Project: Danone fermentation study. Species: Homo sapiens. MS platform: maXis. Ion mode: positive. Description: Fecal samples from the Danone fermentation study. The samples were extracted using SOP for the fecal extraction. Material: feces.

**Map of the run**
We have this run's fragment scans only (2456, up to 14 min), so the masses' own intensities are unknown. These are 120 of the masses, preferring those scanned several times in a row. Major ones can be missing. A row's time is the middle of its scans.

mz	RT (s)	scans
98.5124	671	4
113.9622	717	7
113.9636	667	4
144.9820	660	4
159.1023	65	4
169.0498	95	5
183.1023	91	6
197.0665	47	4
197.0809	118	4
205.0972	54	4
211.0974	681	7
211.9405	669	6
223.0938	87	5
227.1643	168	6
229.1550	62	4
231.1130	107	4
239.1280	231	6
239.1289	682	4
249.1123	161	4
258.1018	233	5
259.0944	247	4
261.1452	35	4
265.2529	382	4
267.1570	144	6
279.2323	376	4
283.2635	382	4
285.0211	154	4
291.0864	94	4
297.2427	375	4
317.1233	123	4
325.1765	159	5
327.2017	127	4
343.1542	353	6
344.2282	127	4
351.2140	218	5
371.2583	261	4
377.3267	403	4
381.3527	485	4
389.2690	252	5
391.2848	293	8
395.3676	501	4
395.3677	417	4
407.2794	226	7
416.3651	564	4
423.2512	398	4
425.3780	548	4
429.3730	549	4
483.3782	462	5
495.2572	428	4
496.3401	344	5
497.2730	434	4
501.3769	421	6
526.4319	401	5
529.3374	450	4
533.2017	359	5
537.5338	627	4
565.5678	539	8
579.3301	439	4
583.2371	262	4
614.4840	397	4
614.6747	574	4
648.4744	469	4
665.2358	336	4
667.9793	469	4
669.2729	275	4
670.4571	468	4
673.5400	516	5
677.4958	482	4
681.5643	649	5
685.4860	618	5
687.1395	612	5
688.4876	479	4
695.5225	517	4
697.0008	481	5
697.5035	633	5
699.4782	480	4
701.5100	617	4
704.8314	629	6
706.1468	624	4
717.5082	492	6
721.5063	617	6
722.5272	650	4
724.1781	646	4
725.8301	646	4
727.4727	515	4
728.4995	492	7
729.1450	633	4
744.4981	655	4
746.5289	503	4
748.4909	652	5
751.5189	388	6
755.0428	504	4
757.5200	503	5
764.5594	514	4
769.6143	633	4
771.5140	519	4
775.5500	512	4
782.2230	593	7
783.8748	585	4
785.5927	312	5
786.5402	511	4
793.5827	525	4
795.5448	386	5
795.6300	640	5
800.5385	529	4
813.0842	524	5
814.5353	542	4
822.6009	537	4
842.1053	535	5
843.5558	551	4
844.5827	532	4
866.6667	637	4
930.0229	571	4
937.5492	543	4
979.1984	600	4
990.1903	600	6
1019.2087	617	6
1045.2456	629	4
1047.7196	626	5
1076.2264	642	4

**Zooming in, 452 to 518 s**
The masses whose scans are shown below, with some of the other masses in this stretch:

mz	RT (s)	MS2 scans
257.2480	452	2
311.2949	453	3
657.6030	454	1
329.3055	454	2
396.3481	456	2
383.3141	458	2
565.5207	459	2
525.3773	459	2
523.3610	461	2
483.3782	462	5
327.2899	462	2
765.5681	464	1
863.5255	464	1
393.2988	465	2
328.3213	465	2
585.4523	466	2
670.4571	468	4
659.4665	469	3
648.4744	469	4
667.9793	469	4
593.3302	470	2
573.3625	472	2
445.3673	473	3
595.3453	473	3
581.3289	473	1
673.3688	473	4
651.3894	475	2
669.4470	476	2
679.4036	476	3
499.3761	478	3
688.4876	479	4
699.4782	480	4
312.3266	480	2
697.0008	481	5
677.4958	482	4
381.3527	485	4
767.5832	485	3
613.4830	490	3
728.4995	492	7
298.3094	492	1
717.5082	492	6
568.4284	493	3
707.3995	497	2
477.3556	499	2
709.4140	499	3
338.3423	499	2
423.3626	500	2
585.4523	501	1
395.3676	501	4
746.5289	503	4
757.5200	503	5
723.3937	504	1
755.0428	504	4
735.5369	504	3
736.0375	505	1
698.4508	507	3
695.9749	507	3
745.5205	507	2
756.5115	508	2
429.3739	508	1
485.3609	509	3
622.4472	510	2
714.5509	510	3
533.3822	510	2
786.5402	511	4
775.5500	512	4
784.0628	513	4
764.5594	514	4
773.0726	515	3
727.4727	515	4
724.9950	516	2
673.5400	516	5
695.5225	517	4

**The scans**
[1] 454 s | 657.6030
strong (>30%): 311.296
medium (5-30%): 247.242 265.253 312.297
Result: The ion is C40H81O6+. Likely class: Fatty Acyls.
Annotated peaks:
311.296: C20H39O2+
265.253: C18H33O+
247.242: C18H31+

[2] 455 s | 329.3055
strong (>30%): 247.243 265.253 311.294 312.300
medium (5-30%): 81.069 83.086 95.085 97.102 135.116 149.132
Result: C20H41O3+; most likely C20H40O3 as [M+H]+. No structure assigned. Likely class: Fatty Acyls.
Annotated peaks:
311.294: C20H39O2+ (H2O lost)
265.253: C18H33O+
247.243: C18H31+
149.132: C11H17+
97.102: C7H13+
95.085: C7H11+
83.086: C6H11+
81.069: C6H9+
Ranked candidates for C20H40O3 [M+H]+:
ethyl 12-hydroxyoctadecanoate, CCCCCCC(O)CCCCCCCCCCC(=O)OCC: 0.09
ethyl 10-hydroxyoctadecanoate, CCCCCCCCC(O)CCCCCCCCC(=O)OCC: 0.07
ethyl 9-hydroxyoctadecanoate, CCCCCCCCCC(O)CCCCCCCC(=O)OCC: 0.06
not listed: 0.78

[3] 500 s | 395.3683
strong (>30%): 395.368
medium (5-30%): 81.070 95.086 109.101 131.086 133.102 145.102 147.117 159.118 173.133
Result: Best ion formula, uncertain: C29H47+. Likely class: Steroids and steroid derivatives.
Annotated peaks:
395.368: C29H47+ precursor
173.133: C13H17+
159.118: C12H15+
147.117: C11H15+
145.102: C11H13+
133.102: C10H13+
131.086: C10H11+
109.101: C8H13+
95.086: C7H11+
81.070: C6H9+
Ranked candidates:
Ikshusterol, CCC(CCC(C)C1CCC2C3C(O)C=C4CC(O)CCC4(C)C3CCC12C)C(C)C as [M+H-2H2O]+: 0.19
Stigmast-4-ene-3,6-diol, CCC(CCC(C)C1CCC2C3CC(O)C4=CC(O)CCC4(C)C3CCC12C)C(C)C as [M+H-2H2O]+: 0.04
CCC(CCC(C)C1CCC2C3C=CC4=CC=CCC4(C)C3CCC12C)C(C)C as [M+H]+: 0.04
not listed: 0.73

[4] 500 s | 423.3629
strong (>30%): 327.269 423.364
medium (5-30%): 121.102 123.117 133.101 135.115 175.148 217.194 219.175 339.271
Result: C30H47O+; most likely C30H46O as [M+H]+. No structure assigned.
Annotated peaks:
423.364: C30H47O+ precursor
327.269: C23H35O+ (C7H12 lost)
219.175: C15H23O+
217.194: C16H25+
175.148: C13H19+
133.101: C10H13+
123.117: C9H15+
121.102: C9H13+

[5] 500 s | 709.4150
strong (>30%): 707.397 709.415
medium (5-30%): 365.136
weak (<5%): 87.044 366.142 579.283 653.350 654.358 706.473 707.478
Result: Fragments with one fitting formula: 87.044 C4H7O2+.

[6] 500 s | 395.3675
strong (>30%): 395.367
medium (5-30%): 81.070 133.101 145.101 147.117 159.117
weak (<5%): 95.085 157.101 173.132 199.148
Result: Best ion formula, uncertain: C29H47+. Likely class: Steroids and steroid derivatives.
Annotated peaks:
395.367: C29H47+ precursor
199.148: C15H19+
173.132: C13H17+
159.117: C12H15+
157.101: C12H13+
147.117: C11H15+
145.101: C11H13+
133.101: C10H13+
95.085: C7H11+
81.070: C6H9+
Ranked candidates:
Ikshusterol, CCC(CCC(C)C1CCC2C3C(O)C=C4CC(O)CCC4(C)C3CCC12C)C(C)C as [M+H-2H2O]+: 0.19
Stigmast-4-ene-3,6-diol, CCC(CCC(C)C1CCC2C3CC(O)C4=CC(O)CCC4(C)C3CCC12C)C(C)C as [M+H-2H2O]+: 0.04
CCC(CCC(C)C1CCC2C3C=CC4=CC=CCC4(C)C3CCC12C)C(C)C as [M+H]+: 0.04
not listed: 0.73

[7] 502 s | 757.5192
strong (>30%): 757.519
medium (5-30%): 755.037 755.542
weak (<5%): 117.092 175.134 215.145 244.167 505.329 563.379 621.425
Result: Fragments with one fitting formula: 117.092 C6H13O2+.

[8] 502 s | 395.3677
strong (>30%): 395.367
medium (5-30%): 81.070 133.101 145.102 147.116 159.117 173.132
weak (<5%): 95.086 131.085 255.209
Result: Best ion formula, uncertain: C29H47+. Likely class: Steroids and steroid derivatives.
Annotated peaks:
395.367: C29H47+ precursor
173.132: C13H17+
159.117: C12H15+
147.116: C11H15+
145.102: C11H13+
133.101: C10H13+
131.085: C10H11+
95.086: C7H11+
81.070: C6H9+
Ranked candidates:
Ikshusterol, CCC(CCC(C)C1CCC2C3C(O)C=C4CC(O)CCC4(C)C3CCC12C)C(C)C as [M+H-2H2O]+: 0.19
Stigmast-4-ene-3,6-diol, CCC(CCC(C)C1CCC2C3CC(O)C4=CC(O)CCC4(C)C3CCC12C)C(C)C as [M+H-2H2O]+: 0.04
CCC(CCC(C)C1CCC2C3C=CC4=CC=CCC4(C)C3CCC12C)C(C)C as [M+H]+: 0.04
not listed: 0.73

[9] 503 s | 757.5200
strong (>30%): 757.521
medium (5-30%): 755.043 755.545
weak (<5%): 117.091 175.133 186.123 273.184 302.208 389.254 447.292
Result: Best ion formula, uncertain: C41H75NO9P+. The selected precursor is its M+1 isotope peak.

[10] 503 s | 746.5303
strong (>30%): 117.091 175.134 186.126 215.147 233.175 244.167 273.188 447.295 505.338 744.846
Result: Fragments with one fitting formula: 117.091 C6H13O2+.

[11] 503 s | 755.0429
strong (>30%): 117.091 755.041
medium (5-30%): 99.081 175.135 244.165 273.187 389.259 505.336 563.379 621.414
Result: Fragments with one fitting formula: 117.091 C6H13O2+, 99.081 C6H11O+.

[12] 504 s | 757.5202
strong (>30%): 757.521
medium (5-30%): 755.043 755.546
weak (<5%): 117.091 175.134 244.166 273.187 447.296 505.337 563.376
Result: Best ion formula, uncertain: C41H75NO9P+. The selected precursor is its M+1 isotope peak.

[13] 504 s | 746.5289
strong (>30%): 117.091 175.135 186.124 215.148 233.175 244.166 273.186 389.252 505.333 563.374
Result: Fragments with one fitting formula: 117.091 C6H13O2+.

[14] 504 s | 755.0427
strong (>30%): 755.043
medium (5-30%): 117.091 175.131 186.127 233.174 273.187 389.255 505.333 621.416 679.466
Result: Fragments with one fitting formula: 117.091 C6H13O2+.

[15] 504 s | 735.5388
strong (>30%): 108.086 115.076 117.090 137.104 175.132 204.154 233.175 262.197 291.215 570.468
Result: Fragments with one fitting formula: 115.076 C6H11O2+.

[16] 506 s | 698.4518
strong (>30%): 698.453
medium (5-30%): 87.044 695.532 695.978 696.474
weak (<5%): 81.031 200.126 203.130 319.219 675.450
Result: Fragments with one fitting formula: 87.044 C4H7O2+.

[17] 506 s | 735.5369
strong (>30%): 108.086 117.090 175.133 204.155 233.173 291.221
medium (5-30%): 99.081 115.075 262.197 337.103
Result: Fragments with one fitting formula: 115.075 C6H11O2+, 99.081 C6H11O+.

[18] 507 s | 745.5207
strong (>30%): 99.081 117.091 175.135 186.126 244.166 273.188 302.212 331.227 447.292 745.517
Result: Fragments with one fitting formula: 117.091 C6H13O2+.

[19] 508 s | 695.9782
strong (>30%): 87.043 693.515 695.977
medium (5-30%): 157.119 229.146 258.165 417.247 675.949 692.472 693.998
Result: Unknown.

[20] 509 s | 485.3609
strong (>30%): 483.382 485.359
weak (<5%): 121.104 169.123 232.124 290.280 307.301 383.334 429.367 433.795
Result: Best ion formula, uncertain: C29H50NaO4+. Another ion of the same compound would help confirm this.

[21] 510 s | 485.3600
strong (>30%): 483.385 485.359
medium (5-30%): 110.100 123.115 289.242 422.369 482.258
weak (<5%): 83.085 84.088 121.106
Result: Best ion formula, uncertain: C29H50NaO4+. Another ion of the same compound would help confirm this.

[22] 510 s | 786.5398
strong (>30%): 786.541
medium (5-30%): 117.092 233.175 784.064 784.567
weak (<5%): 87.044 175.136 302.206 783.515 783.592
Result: Best ion formula, uncertain: C46H77NO7P+. This scan alone may not settle the call.

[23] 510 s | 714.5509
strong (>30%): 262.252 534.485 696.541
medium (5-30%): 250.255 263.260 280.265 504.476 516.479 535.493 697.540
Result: A weak lead: HexCer 34:2;O3, C40H75NO9, [M+H]+.
Annotated peaks:
696.541: C40H74NO8+ (H2O lost)
516.479: C34H62NO2+
262.252: C18H32N+

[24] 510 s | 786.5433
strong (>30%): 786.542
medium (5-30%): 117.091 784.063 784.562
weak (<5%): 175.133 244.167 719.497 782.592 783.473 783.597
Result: Best ion formula, uncertain: C46H77NO7P+. This scan alone may not settle the call.

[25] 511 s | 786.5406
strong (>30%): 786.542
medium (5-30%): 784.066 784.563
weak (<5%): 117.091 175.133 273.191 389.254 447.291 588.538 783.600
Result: Best ion formula, uncertain: C46H77NO7P+. This scan alone may not settle the call.

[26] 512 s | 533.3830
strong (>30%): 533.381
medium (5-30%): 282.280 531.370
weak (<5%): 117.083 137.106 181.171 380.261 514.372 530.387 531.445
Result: Unknown.

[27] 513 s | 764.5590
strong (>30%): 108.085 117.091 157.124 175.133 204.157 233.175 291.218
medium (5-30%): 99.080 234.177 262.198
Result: Best ion formula, uncertain: C44H79NO7P+. This scan alone may not settle the call.

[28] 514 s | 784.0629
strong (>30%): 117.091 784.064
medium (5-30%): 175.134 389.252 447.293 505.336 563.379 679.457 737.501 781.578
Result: Fragments with one fitting formula: 117.091 C6H13O2+.

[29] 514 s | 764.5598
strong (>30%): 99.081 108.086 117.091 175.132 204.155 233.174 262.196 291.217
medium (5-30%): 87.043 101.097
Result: A weak lead: PC 36:4, C44H80NO8P, [M+H-H2O]+. This scan alone may not settle the call.
Annotated peaks:
233.174: C12H25O4+
175.132: C9H19O3+
117.091: C6H13O2+
101.097: C6H13O+
99.081: C6H11O+

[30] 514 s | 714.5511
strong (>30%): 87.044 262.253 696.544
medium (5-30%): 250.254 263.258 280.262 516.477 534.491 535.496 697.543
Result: A weak lead: HexCer 34:2;O3, C40H75NO9, [M+H]+.
Annotated peaks:
696.544: C40H74NO8+ (H2O lost)
516.477: C34H62NO2+
262.253: C18H32N+
250.254: C17H32N+
87.044: C4H7O2+

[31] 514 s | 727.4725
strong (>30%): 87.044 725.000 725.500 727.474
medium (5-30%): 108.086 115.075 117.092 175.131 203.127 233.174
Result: Fragments with one fitting formula: 117.092 C6H13O2+, 115.075 C6H11O2+, 87.044 C4H7O2+.

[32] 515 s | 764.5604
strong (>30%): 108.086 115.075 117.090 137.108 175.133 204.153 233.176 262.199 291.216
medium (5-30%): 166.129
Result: Best ion formula, uncertain: C44H79NO7P+. This scan alone may not settle the call.

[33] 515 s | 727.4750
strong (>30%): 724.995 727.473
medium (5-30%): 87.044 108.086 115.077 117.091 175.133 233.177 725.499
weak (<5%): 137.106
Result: Fragments with one fitting formula: 117.091 C6H13O2+, 87.044 C4H7O2+.

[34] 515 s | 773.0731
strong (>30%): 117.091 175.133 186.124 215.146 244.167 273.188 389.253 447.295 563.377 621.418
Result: Fragments with one fitting formula: 117.091 C6H13O2+.

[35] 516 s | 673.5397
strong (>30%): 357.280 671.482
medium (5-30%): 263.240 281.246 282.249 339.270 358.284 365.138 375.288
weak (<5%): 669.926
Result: C42H73O6+; most likely C42H72O6 as [M+H]+. No structure assigned. Likely class: Steroids and steroid derivatives. This scan alone may not settle the call.
Annotated peaks:
357.280: C24H37O2+

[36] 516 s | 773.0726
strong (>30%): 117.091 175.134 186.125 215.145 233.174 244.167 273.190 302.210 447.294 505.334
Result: Fragments with one fitting formula: 117.091 C6H13O2+.

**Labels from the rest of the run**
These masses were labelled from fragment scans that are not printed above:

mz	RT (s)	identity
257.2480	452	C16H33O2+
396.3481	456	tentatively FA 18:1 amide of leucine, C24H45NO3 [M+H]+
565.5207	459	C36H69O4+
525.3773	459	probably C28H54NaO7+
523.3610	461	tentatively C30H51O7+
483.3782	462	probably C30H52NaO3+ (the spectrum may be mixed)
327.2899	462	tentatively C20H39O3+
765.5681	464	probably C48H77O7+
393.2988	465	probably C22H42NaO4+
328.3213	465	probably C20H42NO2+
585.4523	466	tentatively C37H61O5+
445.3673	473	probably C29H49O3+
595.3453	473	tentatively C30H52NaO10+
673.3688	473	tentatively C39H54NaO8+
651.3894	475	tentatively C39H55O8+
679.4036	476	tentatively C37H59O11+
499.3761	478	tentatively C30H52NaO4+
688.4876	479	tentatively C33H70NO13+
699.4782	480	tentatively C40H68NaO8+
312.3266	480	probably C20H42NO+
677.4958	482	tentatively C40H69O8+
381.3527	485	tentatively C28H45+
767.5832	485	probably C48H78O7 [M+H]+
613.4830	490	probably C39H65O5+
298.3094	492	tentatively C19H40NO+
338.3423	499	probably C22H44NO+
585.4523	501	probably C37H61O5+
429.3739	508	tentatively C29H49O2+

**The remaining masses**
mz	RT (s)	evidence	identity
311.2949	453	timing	probably [M+H-H2O]+ of the molecule that gives 329.3055 (C20H40O3)
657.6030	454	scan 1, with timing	probably [2M+H]+ of the molecule that gives 329.3055 (C20H40O3)
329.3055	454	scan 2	probably C20H40O3 [M+H]+
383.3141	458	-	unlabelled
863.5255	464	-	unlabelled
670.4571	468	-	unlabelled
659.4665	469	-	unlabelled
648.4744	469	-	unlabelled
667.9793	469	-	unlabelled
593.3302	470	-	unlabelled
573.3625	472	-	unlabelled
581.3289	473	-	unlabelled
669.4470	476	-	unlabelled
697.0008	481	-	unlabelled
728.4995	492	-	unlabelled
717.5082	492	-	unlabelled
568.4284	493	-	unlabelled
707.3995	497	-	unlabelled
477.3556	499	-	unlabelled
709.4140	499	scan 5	unlabelled
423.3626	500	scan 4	probably C30H46O [M+H]+
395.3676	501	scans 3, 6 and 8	tentatively C29H47+
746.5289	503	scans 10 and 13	unlabelled
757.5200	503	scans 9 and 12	perhaps an isotope peak of C41H75NO9P+
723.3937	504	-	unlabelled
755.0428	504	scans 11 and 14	unlabelled
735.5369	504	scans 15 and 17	unlabelled
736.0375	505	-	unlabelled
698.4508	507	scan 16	unlabelled
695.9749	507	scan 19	unlabelled
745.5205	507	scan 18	unlabelled
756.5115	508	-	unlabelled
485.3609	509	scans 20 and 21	tentatively C29H50NaO4+
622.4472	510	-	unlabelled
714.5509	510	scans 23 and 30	tentatively HexCer 34:2;O3, C40H75NO9 [M+H]+
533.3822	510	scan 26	unlabelled
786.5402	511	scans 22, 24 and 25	tentatively C46H77NO7P+
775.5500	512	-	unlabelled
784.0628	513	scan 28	unlabelled
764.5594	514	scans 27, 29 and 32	tentatively PC 36:4, C44H80NO8P [M+H-H2O]+
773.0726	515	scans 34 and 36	unlabelled
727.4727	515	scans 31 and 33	unlabelled
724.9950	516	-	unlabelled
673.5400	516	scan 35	probably C42H72O6 [M+H]+
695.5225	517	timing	probably [M+Na]+ of the molecule that gives 673.5400 (C42H72O6)

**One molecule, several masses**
- At 454 s, 3 masses probably come from one molecule, C20H40O3: 329.3055 [M+H]+, 311.2949 [M+H-H2O]+ and 657.6030 [2M+H]+.
- At 516 s, 2 masses probably come from one molecule, C42H72O6: 673.5400 [M+H]+ and 695.5225 [M+Na]+.